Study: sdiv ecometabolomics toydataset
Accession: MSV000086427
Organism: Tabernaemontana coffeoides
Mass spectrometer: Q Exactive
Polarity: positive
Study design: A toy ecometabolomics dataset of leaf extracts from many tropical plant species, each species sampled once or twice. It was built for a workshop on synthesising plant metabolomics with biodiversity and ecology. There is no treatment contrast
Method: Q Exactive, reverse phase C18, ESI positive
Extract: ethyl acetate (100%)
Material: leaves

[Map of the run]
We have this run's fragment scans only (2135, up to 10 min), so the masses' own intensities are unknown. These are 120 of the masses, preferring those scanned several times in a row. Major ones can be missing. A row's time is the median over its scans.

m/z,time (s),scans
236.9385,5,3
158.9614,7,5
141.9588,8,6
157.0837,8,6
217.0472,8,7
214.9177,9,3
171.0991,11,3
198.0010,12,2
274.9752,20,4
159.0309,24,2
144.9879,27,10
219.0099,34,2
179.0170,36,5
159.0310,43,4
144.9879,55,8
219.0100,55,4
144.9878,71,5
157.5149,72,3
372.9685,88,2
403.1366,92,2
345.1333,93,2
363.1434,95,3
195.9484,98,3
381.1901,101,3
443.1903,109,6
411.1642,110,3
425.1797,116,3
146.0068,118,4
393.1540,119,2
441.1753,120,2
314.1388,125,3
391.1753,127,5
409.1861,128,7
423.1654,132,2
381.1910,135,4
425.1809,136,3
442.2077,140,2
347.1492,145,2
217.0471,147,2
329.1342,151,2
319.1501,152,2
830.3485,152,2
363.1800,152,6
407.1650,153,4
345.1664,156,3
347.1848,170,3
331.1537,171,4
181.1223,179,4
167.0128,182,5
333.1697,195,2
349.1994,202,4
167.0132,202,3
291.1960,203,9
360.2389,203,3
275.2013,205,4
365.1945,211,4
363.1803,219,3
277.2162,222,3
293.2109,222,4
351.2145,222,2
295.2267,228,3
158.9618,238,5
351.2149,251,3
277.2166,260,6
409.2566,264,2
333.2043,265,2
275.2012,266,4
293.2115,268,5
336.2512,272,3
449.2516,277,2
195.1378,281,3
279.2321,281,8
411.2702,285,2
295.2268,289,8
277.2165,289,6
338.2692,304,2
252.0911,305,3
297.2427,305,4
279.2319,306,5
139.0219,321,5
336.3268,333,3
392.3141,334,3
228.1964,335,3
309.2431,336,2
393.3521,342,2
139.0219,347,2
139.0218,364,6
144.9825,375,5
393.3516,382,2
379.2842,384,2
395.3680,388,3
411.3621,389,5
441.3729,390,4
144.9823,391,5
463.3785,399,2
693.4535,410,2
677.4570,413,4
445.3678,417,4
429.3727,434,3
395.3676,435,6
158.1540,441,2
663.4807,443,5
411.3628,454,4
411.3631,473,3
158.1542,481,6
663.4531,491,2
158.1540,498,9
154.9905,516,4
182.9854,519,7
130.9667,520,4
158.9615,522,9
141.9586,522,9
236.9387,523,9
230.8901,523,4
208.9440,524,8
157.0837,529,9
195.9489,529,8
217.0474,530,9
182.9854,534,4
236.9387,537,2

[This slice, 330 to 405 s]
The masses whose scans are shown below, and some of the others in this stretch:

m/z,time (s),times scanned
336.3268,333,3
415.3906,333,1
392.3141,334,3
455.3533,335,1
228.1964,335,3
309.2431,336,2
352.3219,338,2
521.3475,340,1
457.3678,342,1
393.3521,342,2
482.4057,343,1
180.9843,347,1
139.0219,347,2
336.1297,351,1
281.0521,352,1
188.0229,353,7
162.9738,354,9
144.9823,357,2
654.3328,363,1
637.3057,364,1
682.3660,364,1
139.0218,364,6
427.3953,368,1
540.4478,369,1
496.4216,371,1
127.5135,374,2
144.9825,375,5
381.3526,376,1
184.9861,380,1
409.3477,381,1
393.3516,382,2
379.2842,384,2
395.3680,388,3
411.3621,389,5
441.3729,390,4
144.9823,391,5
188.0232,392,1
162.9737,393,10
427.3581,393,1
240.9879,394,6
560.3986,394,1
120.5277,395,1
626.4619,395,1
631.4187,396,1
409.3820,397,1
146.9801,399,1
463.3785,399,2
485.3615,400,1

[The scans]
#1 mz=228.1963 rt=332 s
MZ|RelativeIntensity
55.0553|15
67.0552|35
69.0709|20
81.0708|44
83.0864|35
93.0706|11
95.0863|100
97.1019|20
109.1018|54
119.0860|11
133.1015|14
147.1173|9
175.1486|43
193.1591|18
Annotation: Composition C13H26NO2+; not identified further.
Peak formulas, by exact mass: 55.0553 C4H7+; 67.0552 C5H7+; 69.0709 C5H9+; 81.0708 C6H9+; 83.0864 C6H11+; 93.0706 C7H9+; 95.0863 C7H11+; 97.1019 C7H13+; 109.1018 C8H13+; 119.0860 C9H11+; 133.1015 C10H13+; 147.1173 C11H15+; 175.1486 C13H19+; 193.1591 C13H21O+

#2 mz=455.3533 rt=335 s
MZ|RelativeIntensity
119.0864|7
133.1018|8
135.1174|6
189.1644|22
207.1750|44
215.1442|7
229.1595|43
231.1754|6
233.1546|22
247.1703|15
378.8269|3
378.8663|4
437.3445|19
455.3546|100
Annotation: Composition C30H47O3+; not identified further. Class: Prenol lipids.
Peak formulas, by exact mass: 119.0864 C9H11+; 133.1018 C10H13+; 135.1174 C10H15+; 189.1644 C14H21+; 207.1750 C14H23O+; 215.1442 C15H19O+; 229.1595 C16H21O+; 231.1754 C16H23O+; 233.1546 C15H21O2+; 247.1703 C16H23O2+; 437.3445 C30H45O2+; 455.3546 precursor

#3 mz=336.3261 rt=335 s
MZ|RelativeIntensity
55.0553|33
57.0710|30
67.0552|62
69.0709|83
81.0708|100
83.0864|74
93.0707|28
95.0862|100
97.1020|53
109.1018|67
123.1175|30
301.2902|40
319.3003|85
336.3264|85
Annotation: Composition C22H42NO+; not identified further.
Peak formulas, by exact mass: 55.0553 C4H7+; 57.0710 C4H9+; 67.0552 C5H7+; 69.0709 C5H9+; 81.0708 C6H9+; 83.0864 C6H11+; 93.0707 C7H9+; 95.0862 C7H11+; 97.1020 C7H13+; 109.1018 C8H13+; 123.1175 C9H15+; 301.2902 C22H37+; 319.3003 C22H39O+; 336.3264 precursor

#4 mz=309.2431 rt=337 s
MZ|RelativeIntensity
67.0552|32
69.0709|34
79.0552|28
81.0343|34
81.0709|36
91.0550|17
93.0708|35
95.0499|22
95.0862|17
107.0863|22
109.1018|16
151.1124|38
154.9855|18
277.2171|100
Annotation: Probably FA 18:3;O methyl ester, C19H32O3, as [M+H]+.
Peak formulas, by exact mass: 67.0552 C5H7+; 69.0709 C5H9+; 79.0552 C6H7+; 81.0343 C5H5O+; 81.0709 C6H9+; 91.0550 C7H7+; 93.0708 C7H9+; 95.0499 C6H7O+; 95.0862 C7H11+; 107.0863 C8H11+; 109.1018 C8H13+; 151.1124 C10H15O+; 277.2171 C18H29O2+

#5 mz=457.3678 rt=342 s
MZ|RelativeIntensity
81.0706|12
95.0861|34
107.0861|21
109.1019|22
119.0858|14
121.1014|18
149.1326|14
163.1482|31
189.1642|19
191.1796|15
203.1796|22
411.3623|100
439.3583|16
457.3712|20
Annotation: Ion C30H49O3+, likely [M+H]+ of C30H48O3; structure open.
Peak formulas, by exact mass: 81.0706 C6H9+; 95.0861 C7H11+; 107.0861 C8H11+; 109.1019 C8H13+; 119.0858 C9H11+; 121.1014 C9H13+; 149.1326 C11H17+; 163.1482 C12H19+; 189.1642 C14H21+; 191.1796 C14H23+; 203.1796 C15H23+; 411.3623 C29H47O+; 439.3583 C30H47O2+; 457.3712 precursor

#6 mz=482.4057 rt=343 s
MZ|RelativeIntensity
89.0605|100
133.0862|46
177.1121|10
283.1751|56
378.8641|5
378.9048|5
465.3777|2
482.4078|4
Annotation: [M+NH4]+ of C25H52O7; a weak lead is CCCCCCCCCCCCCOCCOCCOCCOCCOCCOCCO or something close to it.
Peak formulas, by exact mass: 283.1751 C12H27O7+; 482.4078 precursor
Candidates for C25H52O7 [M+NH4]+, with the chance of each: CCCCCCCCCCCCCOCCOCCOCCOCCOCCOCCO: 0.31; not listed: 0.69

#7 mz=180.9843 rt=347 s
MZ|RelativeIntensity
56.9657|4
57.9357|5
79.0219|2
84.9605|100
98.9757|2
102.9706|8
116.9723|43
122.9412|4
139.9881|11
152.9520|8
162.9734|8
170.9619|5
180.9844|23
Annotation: Likely inorganic or metal-containing ion.

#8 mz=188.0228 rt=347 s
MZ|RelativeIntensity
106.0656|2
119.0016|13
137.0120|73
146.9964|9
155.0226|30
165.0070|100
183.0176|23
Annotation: Likely calcium adduct ion: CaC5H10NO4+.

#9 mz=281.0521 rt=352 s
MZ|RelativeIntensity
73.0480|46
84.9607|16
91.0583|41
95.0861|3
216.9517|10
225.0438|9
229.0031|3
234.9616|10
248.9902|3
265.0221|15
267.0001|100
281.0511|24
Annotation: Likely siloxane background ion.

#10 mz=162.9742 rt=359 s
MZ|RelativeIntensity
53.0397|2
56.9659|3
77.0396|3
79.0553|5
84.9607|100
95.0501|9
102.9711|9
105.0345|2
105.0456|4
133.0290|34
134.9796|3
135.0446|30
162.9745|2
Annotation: Likely calcium adduct ion: CaC3H7O3S+.

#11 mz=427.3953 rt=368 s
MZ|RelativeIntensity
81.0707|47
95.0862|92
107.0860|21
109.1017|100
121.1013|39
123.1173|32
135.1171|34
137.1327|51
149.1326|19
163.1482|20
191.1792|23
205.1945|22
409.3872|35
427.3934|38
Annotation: Ion C30H51O+, likely [M+H]+ of C30H50O; structure open.
Peak formulas, by exact mass: 81.0707 C6H9+; 95.0862 C7H11+; 107.0860 C8H11+; 109.1017 C8H13+; 121.1013 C9H13+; 123.1173 C9H15+; 135.1171 C10H15+; 137.1327 C10H17+; 149.1326 C11H17+; 163.1482 C12H19+; 191.1792 C14H23+; 205.1945 C15H25+; 409.3872 C30H49+; 427.3934 precursor
Candidates for C30H50O [M+H]+, with the chance of each: Friedelin, CC1C(=O)CCC2C1(C)CCC1C2(C)CCC2(C)C3CC(C)(C)CCC3(C)CCC12C: 0.29; Germanicol, CC1(C)C=C2C3CCC4C5(C)CCC(O)C(C)(C)C5CCC4(C)C3(C)CCC2(C)CC1: 0.08; CC1C(=O)CCC2C1(C)CCC1(C)C3(C)CCC4(C)CCC(C)(C)CC4C3CCC21C: 0.05; CC1CC(C)(C)CC2C1CCC1(C)C3CCC4(C)C(C)C(=O)CCC4C3(C)CCC21C: 0.03; not listed: 0.55

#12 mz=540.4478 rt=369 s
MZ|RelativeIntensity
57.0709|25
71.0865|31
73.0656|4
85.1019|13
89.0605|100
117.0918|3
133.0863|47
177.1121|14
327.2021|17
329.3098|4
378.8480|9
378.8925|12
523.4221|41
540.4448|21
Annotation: Ion C28H62NO8+, likely [M+NH4]+ of C28H58O8; structure open.
Peak formulas, by exact mass: 57.0709 C4H9+; 71.0865 C5H11+; 73.0656 C4H9O+; 85.1019 C6H13+; 327.2021 C14H31O8+; 523.4221 C28H59O8+; 540.4448 precursor
Candidates for C28H58O8 [M+NH4]+, with the chance of each: CCCCCCCCCCCCCCOCCOCCOCCOCCOCCOCCOCCO: 0.53; not listed: 0.47

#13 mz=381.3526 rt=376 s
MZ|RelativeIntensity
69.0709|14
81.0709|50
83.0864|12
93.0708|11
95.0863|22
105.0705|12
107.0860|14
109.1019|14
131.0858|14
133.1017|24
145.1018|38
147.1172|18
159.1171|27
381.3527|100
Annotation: Ion C28H45+, likely [M+H-2H2O]+ of C28H48O2; structure open.
Peak formulas, by exact mass: 69.0709 C5H9+; 81.0709 C6H9+; 83.0864 C6H11+; 93.0708 C7H9+; 95.0863 C7H11+; 105.0705 C8H9+; 107.0860 C8H11+; 109.1019 C8H13+; 131.0858 C10H11+; 133.1017 C10H13+; 145.1018 C11H13+; 147.1172 C11H15+; 159.1171 C12H15+; 381.3527 precursor
Candidates for C28H48O2 [M+H-2H2O]+, with the chance of each: CC(C)C(C)CCC(C)C1CCC2C3C(O)C=C4CC(O)CCC4(C)C3CCC12C: 0.10; not listed: 0.90

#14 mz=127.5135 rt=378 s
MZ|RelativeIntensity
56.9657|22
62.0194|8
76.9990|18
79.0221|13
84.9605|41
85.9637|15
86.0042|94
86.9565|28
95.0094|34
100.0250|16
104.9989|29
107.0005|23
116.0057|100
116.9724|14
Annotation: No confident formula. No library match.

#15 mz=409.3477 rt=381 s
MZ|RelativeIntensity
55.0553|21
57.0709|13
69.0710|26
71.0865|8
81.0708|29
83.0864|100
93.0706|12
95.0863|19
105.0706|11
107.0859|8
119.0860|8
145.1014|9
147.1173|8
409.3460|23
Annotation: Composition C29H45O+; not identified further. Class: Steroids and steroid derivatives.
Peak formulas, by exact mass: 55.0553 C4H7+; 57.0709 C4H9+; 69.0710 C5H9+; 71.0865 C5H11+; 81.0708 C6H9+; 83.0864 C6H11+; 93.0706 C7H9+; 95.0863 C7H11+; 105.0706 C8H9+; 107.0859 C8H11+; 119.0860 C9H11+; 145.1014 C11H13+; 147.1173 C11H15+; 409.3460 precursor

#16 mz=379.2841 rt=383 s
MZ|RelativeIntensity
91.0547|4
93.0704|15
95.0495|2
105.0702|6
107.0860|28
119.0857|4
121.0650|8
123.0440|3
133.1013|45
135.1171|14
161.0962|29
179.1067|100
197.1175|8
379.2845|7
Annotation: Ion C23H39O4+, likely [M+H]+ of C23H38O4; structure open.
Peak formulas, by exact mass: 91.0547 C7H7+; 93.0704 C7H9+; 105.0702 C8H9+; 107.0860 C8H11+; 121.0650 C8H9O+; 133.1013 C10H13+; 135.1171 C10H15+; 161.0962 C11H13O+; 179.1067 C11H15O2+; 197.1175 C11H17O3+; 379.2845 precursor
Candidates for C23H38O4 [M+H]+, with the chance of each: CCCCCCCCCCCC(=O)OC1CC(C)(C)C2=CC(=O)OC2(C)C1 (in silico): 0.19; not listed: 0.81

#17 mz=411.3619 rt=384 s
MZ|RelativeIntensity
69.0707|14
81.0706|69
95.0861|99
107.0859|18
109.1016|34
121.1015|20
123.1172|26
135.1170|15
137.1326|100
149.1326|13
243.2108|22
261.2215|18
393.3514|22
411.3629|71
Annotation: Ion C29H47O+, likely [M+H]+ of C29H46O; structure open. Class: Steroids and steroid derivatives.
Peak formulas, by exact mass: 69.0707 C5H9+; 81.0706 C6H9+; 95.0861 C7H11+; 107.0859 C8H11+; 109.1016 C8H13+; 121.1015 C9H13+; 123.1172 C9H15+; 135.1170 C10H15+; 137.1326 C10H17+; 149.1326 C11H17+; 243.2108 C18H27+; 261.2215 C18H29O+; 393.3514 C29H45+; 411.3629 precursor

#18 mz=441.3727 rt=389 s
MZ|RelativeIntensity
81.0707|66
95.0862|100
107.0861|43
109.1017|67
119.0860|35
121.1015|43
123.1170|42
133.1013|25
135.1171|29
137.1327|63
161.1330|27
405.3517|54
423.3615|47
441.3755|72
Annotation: Composition C30H49O2+; not identified further. Class: Prenol lipids.
Peak formulas, by exact mass: 81.0707 C6H9+; 95.0862 C7H11+; 107.0861 C8H11+; 109.1017 C8H13+; 119.0860 C9H11+; 121.1015 C9H13+; 123.1170 C9H15+; 133.1013 C10H13+; 135.1171 C10H15+; 137.1327 C10H17+; 161.1330 C12H17+; 405.3517 C30H45+; 423.3615 C30H47O+; 441.3755 precursor

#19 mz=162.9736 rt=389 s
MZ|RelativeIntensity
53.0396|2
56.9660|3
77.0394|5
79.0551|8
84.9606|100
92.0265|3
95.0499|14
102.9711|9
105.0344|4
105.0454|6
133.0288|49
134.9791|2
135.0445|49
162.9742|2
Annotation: Likely calcium adduct ion: CaC3H7O3S+.

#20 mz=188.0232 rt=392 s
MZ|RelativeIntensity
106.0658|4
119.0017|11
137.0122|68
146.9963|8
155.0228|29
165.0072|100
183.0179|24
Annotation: Likely calcium adduct ion: CaC5H10NO4+.

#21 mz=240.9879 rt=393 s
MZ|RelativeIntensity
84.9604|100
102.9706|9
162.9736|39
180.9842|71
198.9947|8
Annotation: Likely inorganic or metal-containing ion.

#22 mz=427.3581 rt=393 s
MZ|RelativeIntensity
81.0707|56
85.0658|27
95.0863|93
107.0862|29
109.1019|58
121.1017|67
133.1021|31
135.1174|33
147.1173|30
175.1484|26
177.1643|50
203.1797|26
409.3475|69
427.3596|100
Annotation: Composition C29H47O2+; not identified further.
Peak formulas, by exact mass: 81.0707 C6H9+; 85.0658 C5H9O+; 95.0863 C7H11+; 107.0862 C8H11+; 109.1019 C8H13+; 121.1017 C9H13+; 133.1021 C10H13+; 135.1174 C10H15+; 147.1173 C11H15+; 175.1484 C13H19+; 177.1643 C13H21+; 203.1797 C15H23+; 409.3475 C29H45O+; 427.3596 precursor

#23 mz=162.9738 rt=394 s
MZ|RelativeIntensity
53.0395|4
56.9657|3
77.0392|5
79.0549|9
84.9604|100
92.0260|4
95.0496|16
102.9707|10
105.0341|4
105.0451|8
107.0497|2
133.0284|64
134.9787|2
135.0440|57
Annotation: Likely calcium adduct ion: CaC3H7O3S+.

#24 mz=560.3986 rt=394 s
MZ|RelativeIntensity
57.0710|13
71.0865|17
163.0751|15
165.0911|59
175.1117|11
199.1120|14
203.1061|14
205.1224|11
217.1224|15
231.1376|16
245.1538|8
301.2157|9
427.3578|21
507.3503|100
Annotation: By mass alone: 71.0865 C5H11+, 57.0710 C4H9+. Tentative formulas, best first: C33H54NO6+, score 0.15. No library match.

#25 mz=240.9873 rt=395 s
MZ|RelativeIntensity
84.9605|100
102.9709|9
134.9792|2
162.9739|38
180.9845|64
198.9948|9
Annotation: Likely inorganic or metal-containing ion.

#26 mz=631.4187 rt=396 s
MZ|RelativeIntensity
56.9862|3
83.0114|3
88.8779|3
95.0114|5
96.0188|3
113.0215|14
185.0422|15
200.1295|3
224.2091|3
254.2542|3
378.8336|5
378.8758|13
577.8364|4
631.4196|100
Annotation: Ion C35H60NaO8+, likely [M+Na]+ of C35H60O8; structure open. This ion alone may not settle the call.
Peak formulas, by exact mass: 83.0114 C2H4NaO2+; 95.0114 C3H4NaO2+; 113.0215 C3H6NaO3+; 185.0422 C6H10NaO5+; 631.4196 precursor

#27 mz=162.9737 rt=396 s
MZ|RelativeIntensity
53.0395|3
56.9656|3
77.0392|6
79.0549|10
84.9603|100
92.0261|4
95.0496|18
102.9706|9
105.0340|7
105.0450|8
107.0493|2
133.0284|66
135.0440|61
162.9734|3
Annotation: Likely calcium adduct ion: CaC3H7O3S+.

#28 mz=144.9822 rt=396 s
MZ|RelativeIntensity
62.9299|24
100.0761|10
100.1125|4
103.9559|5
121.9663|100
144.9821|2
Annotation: Likely inorganic or metal-containing ion. This scan alone may not settle the call.

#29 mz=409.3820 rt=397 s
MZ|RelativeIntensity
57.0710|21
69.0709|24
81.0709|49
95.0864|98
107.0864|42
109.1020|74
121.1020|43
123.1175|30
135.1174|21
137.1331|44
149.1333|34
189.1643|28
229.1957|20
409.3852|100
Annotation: Composition C30H49+; not identified further.
Peak formulas, by exact mass: 57.0710 C4H9+; 69.0709 C5H9+; 81.0709 C6H9+; 95.0864 C7H11+; 107.0864 C8H11+; 109.1020 C8H13+; 121.1020 C9H13+; 123.1175 C9H15+; 135.1174 C10H15+; 137.1331 C10H17+; 149.1333 C11H17+; 189.1643 C14H21+; 229.1957 C17H25+; 409.3852 precursor

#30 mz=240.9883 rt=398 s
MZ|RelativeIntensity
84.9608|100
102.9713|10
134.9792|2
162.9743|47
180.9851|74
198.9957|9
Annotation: Likely inorganic or metal-containing ion.

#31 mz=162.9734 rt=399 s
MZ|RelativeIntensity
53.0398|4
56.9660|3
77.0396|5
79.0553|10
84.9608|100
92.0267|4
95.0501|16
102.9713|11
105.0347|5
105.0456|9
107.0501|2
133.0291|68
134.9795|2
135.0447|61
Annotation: Likely calcium adduct ion: CaC3H7O3S+.

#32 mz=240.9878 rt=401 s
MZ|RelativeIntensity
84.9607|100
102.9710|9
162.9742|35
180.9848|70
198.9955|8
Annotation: Likely inorganic or metal-containing ion.

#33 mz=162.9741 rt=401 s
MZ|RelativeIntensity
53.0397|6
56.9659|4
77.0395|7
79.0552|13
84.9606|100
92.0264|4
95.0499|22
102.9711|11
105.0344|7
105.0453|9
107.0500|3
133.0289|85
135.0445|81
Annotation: Likely calcium adduct ion: CaC3H7O3S+.

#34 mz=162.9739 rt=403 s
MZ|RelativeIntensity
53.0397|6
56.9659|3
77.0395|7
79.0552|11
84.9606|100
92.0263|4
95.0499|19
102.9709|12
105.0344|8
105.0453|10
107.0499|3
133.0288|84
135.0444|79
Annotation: Likely calcium adduct ion: CaC3H7O3S+.

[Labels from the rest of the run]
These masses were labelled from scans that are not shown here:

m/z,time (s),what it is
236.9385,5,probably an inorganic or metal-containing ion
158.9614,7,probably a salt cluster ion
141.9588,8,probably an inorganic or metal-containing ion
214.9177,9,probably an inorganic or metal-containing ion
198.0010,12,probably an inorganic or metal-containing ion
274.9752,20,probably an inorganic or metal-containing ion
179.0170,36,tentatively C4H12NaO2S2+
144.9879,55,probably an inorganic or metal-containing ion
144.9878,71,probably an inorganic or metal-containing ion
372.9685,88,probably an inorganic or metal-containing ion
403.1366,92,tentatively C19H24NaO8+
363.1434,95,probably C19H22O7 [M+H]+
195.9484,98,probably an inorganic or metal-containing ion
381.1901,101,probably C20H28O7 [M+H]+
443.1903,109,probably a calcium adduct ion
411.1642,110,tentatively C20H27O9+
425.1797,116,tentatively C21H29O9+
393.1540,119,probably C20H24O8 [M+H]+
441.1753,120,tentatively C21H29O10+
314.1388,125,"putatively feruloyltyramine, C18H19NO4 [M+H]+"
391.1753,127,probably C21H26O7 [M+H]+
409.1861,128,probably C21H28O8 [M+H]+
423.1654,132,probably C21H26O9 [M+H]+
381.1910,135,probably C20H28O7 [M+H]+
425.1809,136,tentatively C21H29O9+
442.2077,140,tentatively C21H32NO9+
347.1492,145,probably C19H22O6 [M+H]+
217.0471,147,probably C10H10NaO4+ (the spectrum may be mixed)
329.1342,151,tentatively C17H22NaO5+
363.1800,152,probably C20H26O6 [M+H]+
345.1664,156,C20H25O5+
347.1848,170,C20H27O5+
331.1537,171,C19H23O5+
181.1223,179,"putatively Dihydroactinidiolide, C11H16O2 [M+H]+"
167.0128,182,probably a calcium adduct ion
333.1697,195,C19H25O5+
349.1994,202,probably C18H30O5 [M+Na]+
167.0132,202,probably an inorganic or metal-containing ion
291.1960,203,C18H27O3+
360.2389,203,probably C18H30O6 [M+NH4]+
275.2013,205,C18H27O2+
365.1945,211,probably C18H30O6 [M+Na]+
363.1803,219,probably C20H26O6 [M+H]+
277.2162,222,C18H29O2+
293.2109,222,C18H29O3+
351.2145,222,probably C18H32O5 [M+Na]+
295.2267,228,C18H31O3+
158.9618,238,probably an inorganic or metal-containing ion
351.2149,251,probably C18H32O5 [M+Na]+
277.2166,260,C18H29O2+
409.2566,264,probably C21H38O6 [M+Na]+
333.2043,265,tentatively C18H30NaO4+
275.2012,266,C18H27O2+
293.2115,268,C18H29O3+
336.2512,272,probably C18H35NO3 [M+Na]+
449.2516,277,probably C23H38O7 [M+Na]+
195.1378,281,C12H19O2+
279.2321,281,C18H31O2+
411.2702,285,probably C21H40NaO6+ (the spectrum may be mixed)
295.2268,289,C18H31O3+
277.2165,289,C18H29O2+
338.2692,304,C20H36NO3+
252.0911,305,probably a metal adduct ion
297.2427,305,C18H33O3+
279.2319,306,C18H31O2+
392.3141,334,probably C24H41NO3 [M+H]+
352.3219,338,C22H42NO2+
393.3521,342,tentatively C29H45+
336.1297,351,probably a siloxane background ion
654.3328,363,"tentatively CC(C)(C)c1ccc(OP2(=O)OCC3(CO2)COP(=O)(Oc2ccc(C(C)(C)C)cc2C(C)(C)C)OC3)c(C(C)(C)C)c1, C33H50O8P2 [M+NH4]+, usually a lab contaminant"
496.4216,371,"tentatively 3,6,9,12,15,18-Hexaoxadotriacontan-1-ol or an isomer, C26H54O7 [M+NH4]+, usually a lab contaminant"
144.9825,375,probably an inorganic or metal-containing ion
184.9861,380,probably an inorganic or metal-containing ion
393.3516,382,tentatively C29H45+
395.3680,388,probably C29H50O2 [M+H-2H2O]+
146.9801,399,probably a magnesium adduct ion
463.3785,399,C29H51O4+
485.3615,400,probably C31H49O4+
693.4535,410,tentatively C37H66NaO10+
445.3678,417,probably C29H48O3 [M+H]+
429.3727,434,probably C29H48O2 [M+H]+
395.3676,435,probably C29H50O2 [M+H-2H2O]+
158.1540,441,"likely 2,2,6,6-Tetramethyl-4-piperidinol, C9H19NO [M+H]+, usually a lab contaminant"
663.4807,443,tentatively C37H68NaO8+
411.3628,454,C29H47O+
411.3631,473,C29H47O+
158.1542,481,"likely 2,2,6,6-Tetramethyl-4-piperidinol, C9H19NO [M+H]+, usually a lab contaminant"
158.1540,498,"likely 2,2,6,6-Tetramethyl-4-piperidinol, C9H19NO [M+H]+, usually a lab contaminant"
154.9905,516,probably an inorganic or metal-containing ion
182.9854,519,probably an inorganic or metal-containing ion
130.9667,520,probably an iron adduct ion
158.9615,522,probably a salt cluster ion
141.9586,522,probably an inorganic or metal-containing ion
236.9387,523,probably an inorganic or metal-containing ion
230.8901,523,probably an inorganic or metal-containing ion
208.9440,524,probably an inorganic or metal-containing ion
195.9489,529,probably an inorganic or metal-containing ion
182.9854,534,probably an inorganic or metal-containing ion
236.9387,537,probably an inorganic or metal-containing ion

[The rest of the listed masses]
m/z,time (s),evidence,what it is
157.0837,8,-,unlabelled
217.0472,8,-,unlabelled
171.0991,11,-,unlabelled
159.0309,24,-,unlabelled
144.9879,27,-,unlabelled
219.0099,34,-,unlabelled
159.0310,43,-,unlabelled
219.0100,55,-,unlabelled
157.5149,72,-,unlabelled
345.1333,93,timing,probably [M+H-H2O]+ of the molecule that gives 363.1434 (C19H22O7)
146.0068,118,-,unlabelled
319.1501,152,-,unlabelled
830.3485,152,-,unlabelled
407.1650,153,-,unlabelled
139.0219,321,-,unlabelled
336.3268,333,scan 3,C22H42NO+
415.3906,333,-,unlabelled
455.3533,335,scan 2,C30H47O3+
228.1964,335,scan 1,C13H26NO2+
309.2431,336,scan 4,"likely FA 18:3;O methyl ester, C19H32O3 [M+H]+"
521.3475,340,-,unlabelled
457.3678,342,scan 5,probably C30H48O3 [M+H]+
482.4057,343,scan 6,"tentatively CCCCCCCCCCCCCOCCOCCOCCOCCOCCOCCO or an isomer, C25H52O7 [M+NH4]+, usually a lab contaminant"
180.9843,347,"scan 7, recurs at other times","probably an inorganic or metal-containing ion (perhaps background, or a peak's tail)"
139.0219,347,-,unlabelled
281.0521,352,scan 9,probably a siloxane background ion
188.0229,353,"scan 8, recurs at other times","probably a calcium adduct ion (perhaps background, or a peak's tail)"
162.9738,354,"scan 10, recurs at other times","probably a calcium adduct ion (perhaps background, or a peak's tail)"
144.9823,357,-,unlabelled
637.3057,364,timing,"probably [M+H]+ of the molecule that gives 654.3328 (C33H50O8P2), usually a lab contaminant"
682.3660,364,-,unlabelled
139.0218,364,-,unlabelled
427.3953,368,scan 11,probably C30H50O [M+H]+
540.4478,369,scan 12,probably C28H58O8 [M+NH4]+
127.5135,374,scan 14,unlabelled
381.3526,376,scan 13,probably C28H48O2 [M+H-2H2O]+
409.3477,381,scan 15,C29H45O+
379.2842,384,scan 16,probably C23H38O4 [M+H]+
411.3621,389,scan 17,probably C29H46O [M+H]+
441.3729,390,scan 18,C30H49O2+
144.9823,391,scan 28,probably an inorganic or metal-containing ion
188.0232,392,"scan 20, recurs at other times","probably a calcium adduct ion (perhaps background, or a peak's tail)"
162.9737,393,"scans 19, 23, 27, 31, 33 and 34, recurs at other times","probably a calcium adduct ion (perhaps background, or a peak's tail)"
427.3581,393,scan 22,C29H47O2+
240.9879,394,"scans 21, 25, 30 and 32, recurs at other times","probably an inorganic or metal-containing ion (perhaps background, or a peak's tail)"
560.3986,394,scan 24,unlabelled
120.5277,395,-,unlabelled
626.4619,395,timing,probably [M+NH4]+ of the molecule that gives 631.4187 (C35H60O8)
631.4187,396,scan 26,probably C35H60O8 [M+Na]+
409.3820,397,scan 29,C30H49+
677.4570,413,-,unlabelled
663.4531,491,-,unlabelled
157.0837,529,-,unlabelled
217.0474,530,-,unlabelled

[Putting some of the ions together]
- At 95 s, 2 masses probably come from one molecule, C19H22O7: 363.1434 [M+H]+ and 345.1333 [M+H-H2O]+.
- At 363 s, 2 masses probably come from one molecule, tentatively CC(C)(C)c1ccc(OP2(=O)OCC3(CO2)COP(=O)(Oc2ccc(C(C)(C)C)cc2C(C)(C)C)OC3)c(C(C)(C)C)c1 (C33H50O8P2), usually a lab contaminant: 654.3328 [M+NH4]+ and 637.3057 [M+H]+.
- At 396 s, 2 masses probably come from one molecule, C35H60O8: 631.4187 [M+Na]+ and 626.4619 [M+NH4]+.